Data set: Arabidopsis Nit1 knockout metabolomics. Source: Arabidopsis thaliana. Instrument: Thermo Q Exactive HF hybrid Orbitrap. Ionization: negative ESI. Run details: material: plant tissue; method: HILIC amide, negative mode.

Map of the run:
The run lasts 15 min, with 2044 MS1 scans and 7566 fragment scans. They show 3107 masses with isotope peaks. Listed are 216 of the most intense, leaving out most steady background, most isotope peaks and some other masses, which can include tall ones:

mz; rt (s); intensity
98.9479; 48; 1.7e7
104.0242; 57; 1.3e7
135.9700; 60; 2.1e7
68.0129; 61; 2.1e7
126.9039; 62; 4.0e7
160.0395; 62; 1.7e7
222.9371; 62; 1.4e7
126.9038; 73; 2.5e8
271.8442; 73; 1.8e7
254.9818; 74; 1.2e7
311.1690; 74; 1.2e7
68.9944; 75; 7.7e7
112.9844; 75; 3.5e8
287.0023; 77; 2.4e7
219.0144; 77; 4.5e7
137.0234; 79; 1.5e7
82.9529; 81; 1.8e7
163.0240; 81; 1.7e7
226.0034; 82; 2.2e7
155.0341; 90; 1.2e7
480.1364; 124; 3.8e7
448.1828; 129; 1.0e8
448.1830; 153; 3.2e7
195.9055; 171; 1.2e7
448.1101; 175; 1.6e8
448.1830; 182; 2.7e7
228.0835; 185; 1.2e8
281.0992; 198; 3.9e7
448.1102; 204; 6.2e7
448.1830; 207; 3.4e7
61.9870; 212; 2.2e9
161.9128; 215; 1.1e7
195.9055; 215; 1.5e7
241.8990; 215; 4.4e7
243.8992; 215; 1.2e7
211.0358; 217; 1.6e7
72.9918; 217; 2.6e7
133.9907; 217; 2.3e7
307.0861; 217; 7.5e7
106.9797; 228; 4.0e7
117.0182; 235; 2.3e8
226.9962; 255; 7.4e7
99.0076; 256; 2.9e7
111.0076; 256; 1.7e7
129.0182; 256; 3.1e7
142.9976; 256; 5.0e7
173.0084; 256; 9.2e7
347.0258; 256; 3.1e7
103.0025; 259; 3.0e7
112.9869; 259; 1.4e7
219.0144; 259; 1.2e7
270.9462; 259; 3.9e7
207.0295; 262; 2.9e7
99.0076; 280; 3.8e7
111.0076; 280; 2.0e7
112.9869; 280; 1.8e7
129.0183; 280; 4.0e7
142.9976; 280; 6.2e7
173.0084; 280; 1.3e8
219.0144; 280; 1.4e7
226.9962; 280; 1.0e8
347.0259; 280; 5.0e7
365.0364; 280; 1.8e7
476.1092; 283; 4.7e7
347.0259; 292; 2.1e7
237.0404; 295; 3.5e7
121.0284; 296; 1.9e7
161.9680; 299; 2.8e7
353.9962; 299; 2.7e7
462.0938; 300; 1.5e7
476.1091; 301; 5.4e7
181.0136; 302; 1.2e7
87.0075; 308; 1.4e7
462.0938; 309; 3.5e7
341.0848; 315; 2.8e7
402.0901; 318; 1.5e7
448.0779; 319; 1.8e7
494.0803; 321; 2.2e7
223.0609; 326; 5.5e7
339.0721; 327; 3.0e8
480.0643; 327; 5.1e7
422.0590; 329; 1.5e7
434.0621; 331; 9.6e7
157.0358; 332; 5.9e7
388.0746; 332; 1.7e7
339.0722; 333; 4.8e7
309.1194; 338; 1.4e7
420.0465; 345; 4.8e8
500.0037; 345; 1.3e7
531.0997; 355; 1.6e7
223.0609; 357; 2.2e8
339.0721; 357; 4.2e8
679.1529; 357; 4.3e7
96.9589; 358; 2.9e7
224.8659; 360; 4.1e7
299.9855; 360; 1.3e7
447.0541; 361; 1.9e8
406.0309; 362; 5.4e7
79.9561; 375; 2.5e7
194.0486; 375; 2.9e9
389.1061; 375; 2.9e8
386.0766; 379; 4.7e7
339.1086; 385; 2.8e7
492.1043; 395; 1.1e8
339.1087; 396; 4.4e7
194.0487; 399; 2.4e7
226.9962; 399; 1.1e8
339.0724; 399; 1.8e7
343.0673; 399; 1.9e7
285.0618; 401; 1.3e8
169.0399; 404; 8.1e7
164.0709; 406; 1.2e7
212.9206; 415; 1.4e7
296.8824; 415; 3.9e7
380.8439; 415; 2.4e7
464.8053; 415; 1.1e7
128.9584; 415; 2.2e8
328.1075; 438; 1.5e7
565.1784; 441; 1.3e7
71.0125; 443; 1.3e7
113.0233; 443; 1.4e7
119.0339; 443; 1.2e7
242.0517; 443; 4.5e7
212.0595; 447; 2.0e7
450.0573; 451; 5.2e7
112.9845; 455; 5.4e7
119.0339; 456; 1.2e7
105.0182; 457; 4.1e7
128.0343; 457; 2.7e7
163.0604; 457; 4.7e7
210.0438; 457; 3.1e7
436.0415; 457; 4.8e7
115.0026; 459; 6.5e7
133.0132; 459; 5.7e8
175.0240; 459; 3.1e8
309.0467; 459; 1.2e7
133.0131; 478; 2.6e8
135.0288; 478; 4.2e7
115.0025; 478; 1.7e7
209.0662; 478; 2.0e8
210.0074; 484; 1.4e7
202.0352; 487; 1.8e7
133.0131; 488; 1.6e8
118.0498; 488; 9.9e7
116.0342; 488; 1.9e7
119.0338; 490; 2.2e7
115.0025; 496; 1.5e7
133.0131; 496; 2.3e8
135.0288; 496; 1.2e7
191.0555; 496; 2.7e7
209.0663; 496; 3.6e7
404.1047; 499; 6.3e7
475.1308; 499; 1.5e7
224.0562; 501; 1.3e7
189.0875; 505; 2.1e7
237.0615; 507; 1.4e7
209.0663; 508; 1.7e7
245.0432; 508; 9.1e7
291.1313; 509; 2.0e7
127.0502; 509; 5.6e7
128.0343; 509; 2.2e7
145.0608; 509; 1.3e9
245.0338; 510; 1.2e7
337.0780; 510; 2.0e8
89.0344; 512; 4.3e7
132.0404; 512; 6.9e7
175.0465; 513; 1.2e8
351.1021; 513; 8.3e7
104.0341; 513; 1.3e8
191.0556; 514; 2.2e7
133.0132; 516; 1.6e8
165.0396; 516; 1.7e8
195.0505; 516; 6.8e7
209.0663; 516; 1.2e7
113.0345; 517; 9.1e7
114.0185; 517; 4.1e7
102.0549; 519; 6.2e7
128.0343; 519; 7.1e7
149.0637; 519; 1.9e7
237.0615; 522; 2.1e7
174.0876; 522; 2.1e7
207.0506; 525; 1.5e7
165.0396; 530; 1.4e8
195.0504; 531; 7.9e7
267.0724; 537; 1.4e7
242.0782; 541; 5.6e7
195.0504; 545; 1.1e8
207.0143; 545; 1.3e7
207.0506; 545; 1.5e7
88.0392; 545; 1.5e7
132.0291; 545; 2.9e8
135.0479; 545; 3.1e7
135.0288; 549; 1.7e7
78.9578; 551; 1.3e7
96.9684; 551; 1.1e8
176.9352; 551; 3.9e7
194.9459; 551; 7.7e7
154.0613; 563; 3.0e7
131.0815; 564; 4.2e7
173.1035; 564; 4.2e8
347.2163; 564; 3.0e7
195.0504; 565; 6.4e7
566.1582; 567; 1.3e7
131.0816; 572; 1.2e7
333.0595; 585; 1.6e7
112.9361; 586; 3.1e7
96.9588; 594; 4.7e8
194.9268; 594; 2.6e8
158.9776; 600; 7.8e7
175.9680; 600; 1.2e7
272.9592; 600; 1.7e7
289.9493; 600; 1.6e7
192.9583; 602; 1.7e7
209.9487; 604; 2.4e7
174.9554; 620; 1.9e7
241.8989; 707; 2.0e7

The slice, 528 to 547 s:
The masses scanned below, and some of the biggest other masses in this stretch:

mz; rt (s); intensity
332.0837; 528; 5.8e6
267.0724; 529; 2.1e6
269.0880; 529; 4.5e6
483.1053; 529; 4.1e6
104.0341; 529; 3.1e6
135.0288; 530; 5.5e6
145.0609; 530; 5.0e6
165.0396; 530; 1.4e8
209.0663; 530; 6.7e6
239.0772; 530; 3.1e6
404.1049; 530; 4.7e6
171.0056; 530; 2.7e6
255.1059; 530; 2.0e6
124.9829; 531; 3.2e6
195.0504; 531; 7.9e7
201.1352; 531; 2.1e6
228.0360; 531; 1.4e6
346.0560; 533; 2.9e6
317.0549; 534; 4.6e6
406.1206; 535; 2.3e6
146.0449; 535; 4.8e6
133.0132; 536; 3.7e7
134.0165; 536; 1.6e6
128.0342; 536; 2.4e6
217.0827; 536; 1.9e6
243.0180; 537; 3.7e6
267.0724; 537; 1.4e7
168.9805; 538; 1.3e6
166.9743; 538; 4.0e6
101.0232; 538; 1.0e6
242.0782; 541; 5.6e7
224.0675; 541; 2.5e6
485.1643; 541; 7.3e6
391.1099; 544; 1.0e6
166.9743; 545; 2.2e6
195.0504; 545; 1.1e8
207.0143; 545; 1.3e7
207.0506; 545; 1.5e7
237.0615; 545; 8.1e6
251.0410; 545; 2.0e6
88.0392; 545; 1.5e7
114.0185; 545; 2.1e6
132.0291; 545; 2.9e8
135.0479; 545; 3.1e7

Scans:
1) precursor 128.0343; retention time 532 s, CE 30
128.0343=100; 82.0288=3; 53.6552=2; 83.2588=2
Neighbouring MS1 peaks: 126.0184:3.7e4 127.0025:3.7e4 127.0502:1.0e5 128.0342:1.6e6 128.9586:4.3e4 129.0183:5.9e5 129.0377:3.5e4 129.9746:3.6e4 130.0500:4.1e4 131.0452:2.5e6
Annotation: Ion formula C5H6NO3-; adduct and structure open. A better scan would help confirm this.

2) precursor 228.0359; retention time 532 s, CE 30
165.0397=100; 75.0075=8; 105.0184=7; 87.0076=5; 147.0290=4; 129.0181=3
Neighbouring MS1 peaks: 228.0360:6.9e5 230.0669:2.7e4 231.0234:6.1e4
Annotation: Low-mass fragments fit 75.0075 C2H3O3-. Tentative formulas, best first: C6H14NO4S2-, score 0.43. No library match.

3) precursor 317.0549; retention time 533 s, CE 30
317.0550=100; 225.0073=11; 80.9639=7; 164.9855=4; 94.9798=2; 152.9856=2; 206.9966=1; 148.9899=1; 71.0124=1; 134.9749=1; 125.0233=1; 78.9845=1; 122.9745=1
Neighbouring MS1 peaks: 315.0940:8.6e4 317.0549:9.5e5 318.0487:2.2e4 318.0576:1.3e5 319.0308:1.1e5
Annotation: Low-mass fragments fit 71.0124 C3H3O2-. Tentative formulas, best first: C10H13N4O6S-, score 0.11. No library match.

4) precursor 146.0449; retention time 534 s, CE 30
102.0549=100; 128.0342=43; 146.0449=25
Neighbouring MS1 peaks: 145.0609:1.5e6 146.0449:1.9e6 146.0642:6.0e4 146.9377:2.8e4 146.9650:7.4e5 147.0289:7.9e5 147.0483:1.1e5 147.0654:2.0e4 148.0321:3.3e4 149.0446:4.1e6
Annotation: Ion formula C5H8NO4-; adduct and structure open.
Assigned peaks: 102.0549 = C4H8NO2- (loss of CO2); 128.0342 = C5H6NO3- (loss of H2O); 146.0449 = C5H8NO4- (precursor)

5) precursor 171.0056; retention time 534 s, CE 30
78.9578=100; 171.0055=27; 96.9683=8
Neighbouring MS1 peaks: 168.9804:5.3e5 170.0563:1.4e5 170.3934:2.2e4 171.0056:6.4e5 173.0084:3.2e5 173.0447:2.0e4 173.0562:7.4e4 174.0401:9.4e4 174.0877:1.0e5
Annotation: C3H8O6P-; most likely C3H9O6P as [M-H]-. No structure assigned.
Structure candidates for C3H9O6P [M-H]-, most likely first: Glycerol 3-phosphate, O=P(O)(O)OCC(O)CO 0.16; Glycerol 2-phosphate, O=P(O)(O)OC(CO)CO 0.12; 1,1-dihydroxypropan-2-yl dihydrogen phosphate, CC(OP(=O)(O)O)C(O)O 0.09; 2-hydroperoxypropyl dihydrogen phosphate, CC(COP(=O)(O)O)OO 0.04; 1,2-dihydroxypropyl dihydrogen phosphate, CC(O)C(O)OP(=O)(O)O 0.04; other 0.55
Assigned peaks: 78.9578 = O3P- (loss of C3H8O3); 96.9683 = H2O4P- (loss of C3H6O2); 171.0055 = C3H8O6P- (precursor)

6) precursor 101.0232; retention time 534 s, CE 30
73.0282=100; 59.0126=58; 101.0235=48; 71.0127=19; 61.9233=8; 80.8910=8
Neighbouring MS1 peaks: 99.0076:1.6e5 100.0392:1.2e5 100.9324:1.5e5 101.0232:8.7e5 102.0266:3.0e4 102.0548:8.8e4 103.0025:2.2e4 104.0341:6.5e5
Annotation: Ion formula C4H5O3-; adduct and structure open.
Assigned peaks: 59.0126 = C2H3O2- (loss of C2H2O); 71.0127 = C3H3O2- (loss of CH2O); 73.0282 = C3H5O2- (loss of CO); 101.0235 = C4H5O3- (precursor)

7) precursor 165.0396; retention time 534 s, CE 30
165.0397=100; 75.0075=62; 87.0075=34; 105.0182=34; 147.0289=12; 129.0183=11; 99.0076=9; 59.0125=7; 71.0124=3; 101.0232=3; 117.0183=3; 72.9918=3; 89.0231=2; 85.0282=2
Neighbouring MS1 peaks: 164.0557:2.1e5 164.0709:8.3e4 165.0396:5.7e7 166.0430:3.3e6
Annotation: Ion formula C5H9O6-; adduct and structure open. Class: Organooxygen compounds.
Assigned peaks: 59.0125 = C2H3O2- (loss of C3H6O4); 71.0124 = C3H3O2- (loss of C2H6O4); 72.9918 = C2HO3- (loss of C3H8O3); 75.0075 = C2H3O3- (loss of C3H6O3); 87.0075 = C3H3O3- (loss of C2H6O3); 99.0076 = C4H3O3-; 101.0232 = C4H5O3- (loss of CH2O2 + H2O); 105.0182 = C3H5O4- (loss of C2H4O2); 117.0183 = C4H5O4- (loss of CH4O2); 129.0183 = C5H5O4- (loss of 2 H2O); 147.0289 = C5H7O5- (loss of H2O); 165.0397 = C5H9O6- (precursor)

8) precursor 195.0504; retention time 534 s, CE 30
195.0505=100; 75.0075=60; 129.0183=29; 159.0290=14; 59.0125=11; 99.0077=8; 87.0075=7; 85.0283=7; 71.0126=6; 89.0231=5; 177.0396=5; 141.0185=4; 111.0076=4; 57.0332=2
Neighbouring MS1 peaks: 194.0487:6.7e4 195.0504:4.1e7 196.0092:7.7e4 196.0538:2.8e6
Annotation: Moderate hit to Gluconic acid, O=C(O)C(O)C(O)C(O)C(O)CO; C6H12O7 as [M-H]-. The formula is firmer than the structure. Class: Organic oxygen compounds / Organooxygen compounds.
Assigned peaks: 57.0332 = C3H5O- (loss of C3H6O6); 59.0125 = C2H3O2- (loss of C4H8O5); 71.0126 = C3H3O2- (loss of C3H8O5); 75.0075 = C2H3O3- (loss of C4H8O4); 85.0283 = C4H5O2- (loss of C2H6O5); 87.0075 = C3H3O3- (loss of C3H8O4); 89.0231 = C3H5O3- (loss of C3H6O4); 99.0077 = C4H3O3-; 111.0076 = C5H3O3-; 129.0183 = C5H5O4-; 141.0185 = C6H5O4- (loss of 3 H2O); 159.0290 = C6H7O5- (loss of 2 H2O); 177.0396 = C6H9O6- (loss of H2O); 195.0505 = C6H11O7- (precursor)

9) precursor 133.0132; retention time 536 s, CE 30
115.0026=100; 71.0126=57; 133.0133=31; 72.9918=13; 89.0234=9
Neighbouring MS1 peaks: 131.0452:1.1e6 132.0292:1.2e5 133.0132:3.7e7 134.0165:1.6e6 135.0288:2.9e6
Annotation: Ion formula C4H5O5-; adduct and structure open.
Assigned peaks: 71.0126 = C3H3O2- (loss of CH2O3); 72.9918 = C2HO3- (loss of C2H4O2); 89.0234 = C3H5O3- (loss of CO2); 115.0026 = C4H3O4- (loss of H2O); 133.0133 = C4H5O5- (precursor)

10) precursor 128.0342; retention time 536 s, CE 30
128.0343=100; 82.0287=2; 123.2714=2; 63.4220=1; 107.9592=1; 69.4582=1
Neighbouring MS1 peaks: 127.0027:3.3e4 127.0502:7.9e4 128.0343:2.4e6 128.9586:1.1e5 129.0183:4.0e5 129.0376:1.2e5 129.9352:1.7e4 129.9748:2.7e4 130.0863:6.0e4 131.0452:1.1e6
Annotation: Ion formula C5H6NO3-; adduct and structure open. A better scan would help confirm this.

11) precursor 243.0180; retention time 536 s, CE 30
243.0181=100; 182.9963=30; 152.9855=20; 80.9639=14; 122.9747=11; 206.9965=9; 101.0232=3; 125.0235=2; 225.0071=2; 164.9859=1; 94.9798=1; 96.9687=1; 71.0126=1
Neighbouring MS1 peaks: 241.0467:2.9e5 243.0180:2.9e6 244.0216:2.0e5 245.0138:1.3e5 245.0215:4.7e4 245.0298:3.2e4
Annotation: Neutral losses: C2H4O2 to 182.9963, C6H10O5 to 80.9639. Tentative formulas, best first: C6H11O8S-, score 0.89. If right, neutral C6H12O8S, [M-H]-. If C6H11O8S-: fragments: 225.0071 C6H9O7S-, 206.9965 C6H7O6S-, 182.9963 C4H7O6S-, 164.9859 C4H5O5S-, 152.9855 C3H5O5S-, 125.0235 C6H5O3-, 122.9747 C2H3O4S-, 101.0232 C4H5O3-, 94.9798 CH3O3S-, 80.9639 HO3S-. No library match.

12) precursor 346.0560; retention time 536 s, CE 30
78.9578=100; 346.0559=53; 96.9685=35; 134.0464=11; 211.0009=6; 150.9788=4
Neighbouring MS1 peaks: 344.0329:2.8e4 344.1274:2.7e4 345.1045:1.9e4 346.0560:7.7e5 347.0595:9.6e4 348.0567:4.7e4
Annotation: Level 2: adenosine 5'-monophosphate | C10H14N5O7P | [M-H]- | Nc1ncnc2c1ncn2C1OC(COP(=O)(O)O)C(O)C1O The isomer 3'-AMP (Nc1ncnc2c1ncn2C1OC(CO)C(OP(=O)(O)O)C1O) fits about as well. (Nucleosides, nucleotides, and analogues / Purine nucleotides).
Assigned peaks: 78.9578 = O3P-; 96.9685 = H2O4P-; 150.9788 = C3H4O5P- (loss of C7H9N5O2); 346.0559 = C10H13N5O7P- (precursor)

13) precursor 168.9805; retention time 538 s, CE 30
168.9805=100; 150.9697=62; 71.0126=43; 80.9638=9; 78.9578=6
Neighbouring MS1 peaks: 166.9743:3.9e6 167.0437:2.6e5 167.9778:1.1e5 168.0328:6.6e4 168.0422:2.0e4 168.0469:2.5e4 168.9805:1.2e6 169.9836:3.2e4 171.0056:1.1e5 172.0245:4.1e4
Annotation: Likely 3-sulfolactic acid, O=C(O)C(O)CS(=O)(=O)O (C3H6O6S, [M-H]-).
Structure candidates for C3H6O6S [M-H]-, most likely first: 3-sulfolactic acid, O=C(O)C(O)CS(=O)(=O)O 0.77; other 0.23
Assigned peaks: 71.0126 = C3H3O2- (loss of H2O4S); 80.9638 = HO3S- (loss of C3H4O3); 150.9697 = C3H3O5S- (loss of H2O); 168.9805 = C3H5O6S- (precursor)

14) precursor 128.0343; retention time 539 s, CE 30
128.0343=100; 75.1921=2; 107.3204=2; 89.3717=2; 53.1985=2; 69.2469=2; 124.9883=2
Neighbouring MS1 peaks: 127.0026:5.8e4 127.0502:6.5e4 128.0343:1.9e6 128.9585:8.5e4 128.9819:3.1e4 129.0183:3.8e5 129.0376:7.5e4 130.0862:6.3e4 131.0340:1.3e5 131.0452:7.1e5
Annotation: Best ion formula, uncertain: C5H6NO3-. A better scan would help confirm this.

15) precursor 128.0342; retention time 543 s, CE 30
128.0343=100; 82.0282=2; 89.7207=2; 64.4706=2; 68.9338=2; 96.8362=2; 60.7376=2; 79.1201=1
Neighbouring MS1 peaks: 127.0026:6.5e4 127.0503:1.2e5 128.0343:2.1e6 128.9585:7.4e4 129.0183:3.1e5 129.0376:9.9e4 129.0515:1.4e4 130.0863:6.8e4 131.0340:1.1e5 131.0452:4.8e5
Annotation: Ion formula C5H6NO3-; adduct and structure open.

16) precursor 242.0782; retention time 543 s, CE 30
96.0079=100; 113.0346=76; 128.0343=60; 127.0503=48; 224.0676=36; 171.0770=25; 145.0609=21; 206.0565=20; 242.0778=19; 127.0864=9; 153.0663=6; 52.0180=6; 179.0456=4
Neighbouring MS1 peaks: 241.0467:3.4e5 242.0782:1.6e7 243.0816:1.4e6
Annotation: Likely gamma-Glutamyl-beta-cyanoalanine, N#CCC(NC(=O)CCC(N)C(=O)O)C(=O)O (C9H13N3O5, [M-H]-). Class: Carboxylic acids and derivatives.
Structure candidates for C9H13N3O5 [M-H]-, most likely first: gamma-Glutamyl-beta-cyanoalanine, N#CCC(NC(=O)CCC(N)C(=O)O)C(=O)O 0.81; other 0.19
Assigned peaks: 52.0180 = C3H2N- (loss of C6H10N2O5); 96.0079 = C4H2NO2- (loss of C5H10N2O3); 113.0346 = C4H5N2O2- (*NC(CC#N)C(=O)O); 127.0503 = C5H7N2O2- (loss of C4H5NO3); 127.0864 = C6H11N2O- (loss of C3HNO4); 128.0343 = C5H6NO3- (*C(=O)CCC(N)C(=O)O); 145.0609 = C5H9N2O3- (loss of C4H3NO2); 153.0663 = C7H9N2O2- (loss of C2H3NO3); 171.0770 = C7H11N2O3- (loss of C2HNO2); 206.0565 = C9H8N3O3- (loss of 2 H2O); 242.0778 = C9H12N3O5- (precursor)

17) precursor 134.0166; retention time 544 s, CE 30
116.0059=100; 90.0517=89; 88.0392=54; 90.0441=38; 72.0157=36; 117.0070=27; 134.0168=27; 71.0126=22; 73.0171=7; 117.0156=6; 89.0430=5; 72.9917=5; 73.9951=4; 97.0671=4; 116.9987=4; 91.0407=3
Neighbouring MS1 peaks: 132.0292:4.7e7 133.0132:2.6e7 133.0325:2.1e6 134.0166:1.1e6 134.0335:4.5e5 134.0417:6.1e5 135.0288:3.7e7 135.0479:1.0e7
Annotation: Neutral losses: H2O to 116.0059. No confident formula. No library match. The spectrum may be mixed.

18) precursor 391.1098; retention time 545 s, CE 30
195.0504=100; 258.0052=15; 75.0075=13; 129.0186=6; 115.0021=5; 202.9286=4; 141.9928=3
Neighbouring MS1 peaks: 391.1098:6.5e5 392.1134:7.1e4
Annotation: Ion formula C12H23O14-; adduct and structure open.
Assigned peaks: 75.0075 = C2H3O3-; 115.0021 = C4H3O4-; 129.0186 = C5H5O4-; 195.0504 = C6H11O7- (loss of C6H12O7)

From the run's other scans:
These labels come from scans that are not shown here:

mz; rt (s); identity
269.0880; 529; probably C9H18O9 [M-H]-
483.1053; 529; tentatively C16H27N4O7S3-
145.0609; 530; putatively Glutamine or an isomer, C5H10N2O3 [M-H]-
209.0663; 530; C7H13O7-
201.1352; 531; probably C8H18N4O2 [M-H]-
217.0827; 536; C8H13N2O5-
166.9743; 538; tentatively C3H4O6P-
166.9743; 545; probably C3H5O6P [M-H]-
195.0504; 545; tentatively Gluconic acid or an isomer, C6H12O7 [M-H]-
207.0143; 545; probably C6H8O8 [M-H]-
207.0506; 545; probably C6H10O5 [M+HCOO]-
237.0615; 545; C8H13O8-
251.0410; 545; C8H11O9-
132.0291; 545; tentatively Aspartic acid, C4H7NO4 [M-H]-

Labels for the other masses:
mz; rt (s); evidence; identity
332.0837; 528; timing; probably [M+NO3]- of the molecule that gives 269.0880 (C9H18O9)
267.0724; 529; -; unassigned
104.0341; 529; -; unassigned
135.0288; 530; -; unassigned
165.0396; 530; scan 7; C5H9O6-
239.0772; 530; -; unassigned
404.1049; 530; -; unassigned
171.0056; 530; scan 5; probably C3H9O6P [M-H]-
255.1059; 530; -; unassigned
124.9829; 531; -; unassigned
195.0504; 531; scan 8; tentatively Gluconic acid or an isomer, C6H12O7 [M-H]-
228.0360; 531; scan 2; unassigned
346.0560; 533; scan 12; putatively adenosine 5'-monophosphate or an isomer, C10H14N5O7P [M-H]-
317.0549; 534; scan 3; unassigned
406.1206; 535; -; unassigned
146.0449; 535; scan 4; C5H8NO4-
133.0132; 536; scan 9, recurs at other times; C4H5O5- (perhaps background, or a peak's tail)
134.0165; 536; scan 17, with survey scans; probably an isotope peak of 133.0132
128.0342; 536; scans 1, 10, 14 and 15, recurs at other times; probably C5H6NO3- (perhaps background, or a peak's tail)
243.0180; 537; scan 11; unassigned
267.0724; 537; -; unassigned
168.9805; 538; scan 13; likely 3-sulfolactic acid, C3H6O6S [M-H]-
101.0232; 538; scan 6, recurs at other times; C4H5O3- (perhaps background, or a peak's tail)
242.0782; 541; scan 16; likely gamma-Glutamyl-beta-cyanoalanine, C9H13N3O5 [M-H]-
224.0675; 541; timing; probably [M-H-H2O]- of the molecule that gives 242.0782 (likely gamma-Glutamyl-beta-cyanoalanine)
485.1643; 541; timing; probably [2M-H]- of the molecule that gives 242.0782 (likely gamma-Glutamyl-beta-cyanoalanine)
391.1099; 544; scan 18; C12H23O14-
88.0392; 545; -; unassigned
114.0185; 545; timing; probably [M-H-H2O]- of the molecule that gives 132.0291 (tentatively Aspartic acid)
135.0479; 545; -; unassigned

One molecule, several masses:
- At 529 s, 2 masses probably come from one molecule, C9H18O9: 269.0880 [M-H]- and 332.0837 [M+NO3]-.
- At 541 s, 3 masses probably come from one molecule, likely gamma-Glutamyl-beta-cyanoalanine (C9H13N3O5): 242.0782 [M-H]-, 224.0675 [M-H-H2O]- and 485.1643 [2M-H]-.
- At 545 s, 2 masses probably come from one molecule, tentatively Aspartic acid (C4H7NO4): 132.0291 [M-H]- and 114.0185 [M-H-H2O]-.